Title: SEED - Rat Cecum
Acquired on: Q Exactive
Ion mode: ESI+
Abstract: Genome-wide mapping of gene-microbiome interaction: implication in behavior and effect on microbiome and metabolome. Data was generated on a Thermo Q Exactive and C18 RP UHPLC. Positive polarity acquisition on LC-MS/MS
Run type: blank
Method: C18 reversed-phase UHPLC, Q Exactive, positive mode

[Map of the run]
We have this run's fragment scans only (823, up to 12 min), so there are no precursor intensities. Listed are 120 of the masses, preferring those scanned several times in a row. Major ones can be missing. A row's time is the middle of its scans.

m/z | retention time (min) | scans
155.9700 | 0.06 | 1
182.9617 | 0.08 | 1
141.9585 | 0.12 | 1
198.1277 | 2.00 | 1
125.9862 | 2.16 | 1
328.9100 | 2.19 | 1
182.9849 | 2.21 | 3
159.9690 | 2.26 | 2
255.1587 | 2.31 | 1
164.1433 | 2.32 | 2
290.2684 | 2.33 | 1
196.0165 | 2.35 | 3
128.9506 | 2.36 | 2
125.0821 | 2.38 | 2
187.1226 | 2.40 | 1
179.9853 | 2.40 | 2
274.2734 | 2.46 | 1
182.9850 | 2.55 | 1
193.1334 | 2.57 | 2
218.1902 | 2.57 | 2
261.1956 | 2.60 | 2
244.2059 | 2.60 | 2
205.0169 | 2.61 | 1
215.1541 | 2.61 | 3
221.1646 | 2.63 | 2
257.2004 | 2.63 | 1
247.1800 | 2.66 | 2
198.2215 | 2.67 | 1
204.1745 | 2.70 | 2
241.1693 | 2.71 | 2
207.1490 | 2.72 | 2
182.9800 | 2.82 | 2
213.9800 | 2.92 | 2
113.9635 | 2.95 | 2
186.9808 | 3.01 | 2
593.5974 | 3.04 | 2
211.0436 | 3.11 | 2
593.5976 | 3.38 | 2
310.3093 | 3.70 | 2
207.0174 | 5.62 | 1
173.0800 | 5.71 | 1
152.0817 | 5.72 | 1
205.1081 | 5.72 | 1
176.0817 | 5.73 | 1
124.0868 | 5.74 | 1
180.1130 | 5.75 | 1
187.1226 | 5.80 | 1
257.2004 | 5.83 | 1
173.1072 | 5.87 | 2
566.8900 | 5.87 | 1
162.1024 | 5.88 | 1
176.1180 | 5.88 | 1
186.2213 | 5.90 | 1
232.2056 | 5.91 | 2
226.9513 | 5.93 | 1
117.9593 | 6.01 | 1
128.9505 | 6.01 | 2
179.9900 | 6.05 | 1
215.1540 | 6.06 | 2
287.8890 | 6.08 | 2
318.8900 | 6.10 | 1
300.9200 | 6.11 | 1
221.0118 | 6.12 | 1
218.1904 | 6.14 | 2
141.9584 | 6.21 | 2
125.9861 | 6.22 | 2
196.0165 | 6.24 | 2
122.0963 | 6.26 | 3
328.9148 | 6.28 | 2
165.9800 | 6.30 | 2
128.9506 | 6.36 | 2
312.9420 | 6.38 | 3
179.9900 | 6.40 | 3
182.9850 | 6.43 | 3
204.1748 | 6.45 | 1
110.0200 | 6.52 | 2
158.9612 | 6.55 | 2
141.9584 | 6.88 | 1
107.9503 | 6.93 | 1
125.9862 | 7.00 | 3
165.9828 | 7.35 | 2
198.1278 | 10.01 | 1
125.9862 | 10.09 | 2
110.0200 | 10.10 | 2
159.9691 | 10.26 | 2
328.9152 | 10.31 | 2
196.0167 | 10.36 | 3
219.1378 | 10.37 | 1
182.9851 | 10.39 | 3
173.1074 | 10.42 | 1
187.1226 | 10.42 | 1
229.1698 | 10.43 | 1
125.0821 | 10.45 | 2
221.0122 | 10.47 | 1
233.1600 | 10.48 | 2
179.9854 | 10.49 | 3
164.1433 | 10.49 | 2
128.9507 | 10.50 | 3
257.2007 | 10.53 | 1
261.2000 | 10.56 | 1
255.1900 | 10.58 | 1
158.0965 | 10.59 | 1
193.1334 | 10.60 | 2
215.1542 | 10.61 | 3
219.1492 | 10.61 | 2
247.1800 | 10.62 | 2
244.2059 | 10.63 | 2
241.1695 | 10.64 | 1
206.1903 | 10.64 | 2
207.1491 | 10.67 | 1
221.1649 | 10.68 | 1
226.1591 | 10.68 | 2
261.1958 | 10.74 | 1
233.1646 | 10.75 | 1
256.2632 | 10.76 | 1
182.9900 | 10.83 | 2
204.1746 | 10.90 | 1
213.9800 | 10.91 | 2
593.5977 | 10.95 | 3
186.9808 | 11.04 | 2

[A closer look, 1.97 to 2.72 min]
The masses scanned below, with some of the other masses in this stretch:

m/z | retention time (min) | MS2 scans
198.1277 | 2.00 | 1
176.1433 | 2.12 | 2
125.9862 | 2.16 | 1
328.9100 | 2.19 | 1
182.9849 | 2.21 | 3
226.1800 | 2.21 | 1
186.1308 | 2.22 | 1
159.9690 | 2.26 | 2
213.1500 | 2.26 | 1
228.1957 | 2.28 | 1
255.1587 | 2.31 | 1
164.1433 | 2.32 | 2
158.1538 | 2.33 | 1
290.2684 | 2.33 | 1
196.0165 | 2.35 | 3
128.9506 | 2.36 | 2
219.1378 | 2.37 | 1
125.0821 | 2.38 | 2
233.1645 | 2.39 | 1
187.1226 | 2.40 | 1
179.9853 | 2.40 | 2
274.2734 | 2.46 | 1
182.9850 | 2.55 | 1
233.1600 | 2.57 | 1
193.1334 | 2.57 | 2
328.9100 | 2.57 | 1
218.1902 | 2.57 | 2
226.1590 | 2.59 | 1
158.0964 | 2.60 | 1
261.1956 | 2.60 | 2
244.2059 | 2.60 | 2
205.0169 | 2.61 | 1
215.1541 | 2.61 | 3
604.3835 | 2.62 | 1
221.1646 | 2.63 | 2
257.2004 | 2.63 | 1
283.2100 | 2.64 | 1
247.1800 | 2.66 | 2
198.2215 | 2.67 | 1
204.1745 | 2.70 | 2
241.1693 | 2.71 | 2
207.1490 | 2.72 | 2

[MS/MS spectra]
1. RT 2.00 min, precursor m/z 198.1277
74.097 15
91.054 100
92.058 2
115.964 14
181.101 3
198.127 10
Composition C14H16N+; not identified further. (p = 1.00). Likely class: Benzene and substituted derivatives.
Peaks: 91.054 C7H7+; 198.127 C14H16N+ precursor

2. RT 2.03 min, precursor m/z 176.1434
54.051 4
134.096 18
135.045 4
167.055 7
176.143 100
Composition C12H18N+; not identified further. (p = 0.97).
Peaks: 134.096 C9H12N+ (loss of C3H6); 176.143 C12H18N+ precursor

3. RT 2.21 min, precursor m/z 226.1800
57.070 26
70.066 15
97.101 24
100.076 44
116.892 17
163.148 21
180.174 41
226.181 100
Likely formula C13H23NO2 ([M+H]+, ion C13H24NO2+). (p = 0.80).
Peaks: 57.070 C4H9+; 70.066 C4H8N+; 97.101 C7H13+; 100.076 C5H10NO+; 163.148 C12H19+ (loss of CH5NO2); 180.174 C12H22N+ (loss of CH2O2); 226.181 C13H24NO2+ precursor

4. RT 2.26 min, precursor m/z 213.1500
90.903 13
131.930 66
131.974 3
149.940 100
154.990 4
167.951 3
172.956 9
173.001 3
Likely inorganic or metal-containing ion. (p = 0.80)

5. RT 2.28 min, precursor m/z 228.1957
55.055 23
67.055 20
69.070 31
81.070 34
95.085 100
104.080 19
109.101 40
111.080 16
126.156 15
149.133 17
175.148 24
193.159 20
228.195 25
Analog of gabapentin (NCC1(CC(=O)O)CCCCC1); mass difference +56.0626, +C4H8. Likely C13H25NO2, observed as [M+H]+. The link is tentative.
Peaks: 55.055 C4H7+; 67.055 C5H7+; 69.070 C5H9+; 81.070 C6H9+; 95.085 C7H11+; 109.101 C8H13+; 111.080 C7H11O+; 149.133 C11H17+; 175.148 C13H19+ (loss of 2 H2O + NH3); 193.159 C13H21O+ (loss of H2O + NH3); 228.195 C13H26NO2+ precursor

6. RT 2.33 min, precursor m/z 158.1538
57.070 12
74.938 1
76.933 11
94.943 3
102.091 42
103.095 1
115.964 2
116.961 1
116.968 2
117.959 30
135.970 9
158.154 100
Likely formula C9H19NO ([M+H]+, ion C9H20NO+). (p = 0.91).
Peaks: 57.070 C4H9+; 102.091 C5H12NO+ (loss of C4H8); 158.154 C9H20NO+ precursor

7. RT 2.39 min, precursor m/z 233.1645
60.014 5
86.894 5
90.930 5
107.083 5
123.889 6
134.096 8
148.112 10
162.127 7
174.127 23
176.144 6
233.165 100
Composition C14H21N2O+; not identified further. (p = 0.99).
Peaks: 134.096 C9H12N+ (loss of C5H9NO); 148.112 C10H14N+ (loss of C4H7NO); 162.127 C11H16N+ (loss of C3H5NO); 174.127 C12H16N+ (loss of C2H5NO); 176.144 C12H18N+ (loss of C2H3NO); 233.165 C14H21N2O+ precursor

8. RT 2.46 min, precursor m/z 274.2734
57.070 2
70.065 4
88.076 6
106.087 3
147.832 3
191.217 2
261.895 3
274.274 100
Composition C16H36NO2+; not identified further. (p = 1.00).
Peaks: 57.070 C4H9+; 70.065 C4H8N+; 88.076 C4H10NO+; 106.087 C4H12NO2+; 274.274 C16H36NO2+ precursor

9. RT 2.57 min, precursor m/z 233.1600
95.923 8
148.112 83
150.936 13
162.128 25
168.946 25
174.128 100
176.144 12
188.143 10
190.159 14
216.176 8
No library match. Formula: undetermined.

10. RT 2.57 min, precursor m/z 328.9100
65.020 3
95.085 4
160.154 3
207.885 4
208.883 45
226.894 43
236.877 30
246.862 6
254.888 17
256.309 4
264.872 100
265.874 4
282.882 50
Likely inorganic or metal-containing ion. (p = 0.80)

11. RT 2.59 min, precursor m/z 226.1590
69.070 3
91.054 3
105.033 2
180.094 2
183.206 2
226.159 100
Composition C16H20N+; not identified further. A better scan would help confirm this. (p = 0.96).
Peaks: 69.070 C5H9+; 91.054 C7H7+; 226.159 C16H20N+ precursor

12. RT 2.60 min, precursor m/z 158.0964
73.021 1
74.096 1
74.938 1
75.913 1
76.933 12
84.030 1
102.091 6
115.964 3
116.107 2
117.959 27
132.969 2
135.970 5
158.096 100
Likely inorganic or metal-containing ion. (p = 0.80)

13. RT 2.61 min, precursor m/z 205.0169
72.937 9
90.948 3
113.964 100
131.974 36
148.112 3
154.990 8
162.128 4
Likely inorganic or metal-containing ion. (p = 0.80)

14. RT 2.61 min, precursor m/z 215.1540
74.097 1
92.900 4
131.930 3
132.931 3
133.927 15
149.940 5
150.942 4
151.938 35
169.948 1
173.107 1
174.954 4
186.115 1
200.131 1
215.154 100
Likely inorganic or metal-containing ion. (p = 0.80)

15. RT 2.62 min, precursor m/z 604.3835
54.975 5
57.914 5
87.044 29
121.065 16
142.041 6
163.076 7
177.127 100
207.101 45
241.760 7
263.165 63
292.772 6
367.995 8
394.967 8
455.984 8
Cc1cc(CCC(=O)OCCOCCOCCOC(=O)CCc2cc(C)c(O)c(C(C)(C)C)c2)cc(C(C)(C)C)c1O or a close isomer (C34H50O8, [M+NH4]+). (p = 0.91). Likely class: Benzene and substituted derivatives.
Candidates for C34H50O8 [M+NH4]+, with the chance of each: 41% Cc1cc(CCC(=O)OCCOCCOCCOC(=O)CCc2cc(C)c(O)c(C(C)(C)C)c2)cc(C(C)(C)C)c1O; 59% none of these
Peaks: 87.044 C4H7O2+; 121.065 C8H9O+; 163.076 C10H11O2+; 177.127 C12H17O+; 207.101 C12H15O3+; 263.165 C16H23O3+

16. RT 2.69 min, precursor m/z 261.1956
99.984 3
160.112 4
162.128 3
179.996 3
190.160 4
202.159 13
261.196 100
Tentative composition C16H25N2O+. (p = 0.79).
Candidates for C16H24N2O [M+H]+, with the chance of each: 16% CC1CC2CC3=C(CCC(=O)N3)C3(C1)NCCCC23; 6% CC(=NO)C(C)(C)N1CCC(c2ccccc2)CC1; 5% CCC1=CC(CC)C2CC=CC=C2N1CC(=O)NC; 73% none of these
Peaks: 160.112 C11H14N+; 162.128 C11H16N+ (loss of C5H9NO); 190.160 C13H20N+ (loss of C3H5NO); 202.159 C14H20N+ (loss of C2H5NO); 261.196 C16H25N2O+ precursor

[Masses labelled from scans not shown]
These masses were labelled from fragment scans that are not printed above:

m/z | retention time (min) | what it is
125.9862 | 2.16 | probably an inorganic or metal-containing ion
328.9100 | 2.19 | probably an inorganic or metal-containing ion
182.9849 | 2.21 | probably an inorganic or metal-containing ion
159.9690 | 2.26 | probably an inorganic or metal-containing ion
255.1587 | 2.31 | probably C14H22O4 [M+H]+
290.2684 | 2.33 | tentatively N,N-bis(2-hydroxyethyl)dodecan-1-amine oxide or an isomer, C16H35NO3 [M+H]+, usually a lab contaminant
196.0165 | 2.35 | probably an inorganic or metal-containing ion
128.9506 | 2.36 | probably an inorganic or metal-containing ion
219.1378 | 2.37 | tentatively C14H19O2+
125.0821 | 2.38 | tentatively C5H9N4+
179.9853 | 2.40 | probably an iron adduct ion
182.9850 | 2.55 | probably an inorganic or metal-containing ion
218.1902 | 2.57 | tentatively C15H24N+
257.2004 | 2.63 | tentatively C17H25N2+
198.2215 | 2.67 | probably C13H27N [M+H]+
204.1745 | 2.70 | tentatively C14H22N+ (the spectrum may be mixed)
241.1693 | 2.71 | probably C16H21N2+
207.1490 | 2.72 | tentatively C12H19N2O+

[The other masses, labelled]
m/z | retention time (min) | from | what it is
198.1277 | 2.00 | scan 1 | C14H16N+
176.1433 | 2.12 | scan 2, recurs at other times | C12H18N+ (perhaps background, or a peak's tail)
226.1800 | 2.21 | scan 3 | probably C13H23NO2 [M+H]+
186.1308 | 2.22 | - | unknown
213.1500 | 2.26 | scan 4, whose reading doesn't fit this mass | unknown
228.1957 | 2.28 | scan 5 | probably C13H25NO2 [M+H]+
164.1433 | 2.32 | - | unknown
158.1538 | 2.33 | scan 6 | probably C9H19NO [M+H]+
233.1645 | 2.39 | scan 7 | C14H21N2O+
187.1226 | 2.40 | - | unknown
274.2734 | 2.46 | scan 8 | C16H36NO2+
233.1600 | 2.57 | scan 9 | unknown
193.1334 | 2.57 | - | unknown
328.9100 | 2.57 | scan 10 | probably an inorganic or metal-containing ion
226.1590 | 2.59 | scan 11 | probably C16H20N+
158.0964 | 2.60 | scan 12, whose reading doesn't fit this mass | unknown
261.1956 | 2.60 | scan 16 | tentatively C16H25N2O+
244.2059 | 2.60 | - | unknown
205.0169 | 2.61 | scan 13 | probably an inorganic or metal-containing ion
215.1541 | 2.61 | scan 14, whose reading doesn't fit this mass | unknown
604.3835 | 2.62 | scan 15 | Cc1cc(CCC(=O)OCCOCCOCCOC(=O)CCc2cc(C)c(O)c(C(C)(C)C)c2)cc(C(C)(C)C)c1O or an isomer, C34H50O8 [M+NH4]+, usually a lab contaminant
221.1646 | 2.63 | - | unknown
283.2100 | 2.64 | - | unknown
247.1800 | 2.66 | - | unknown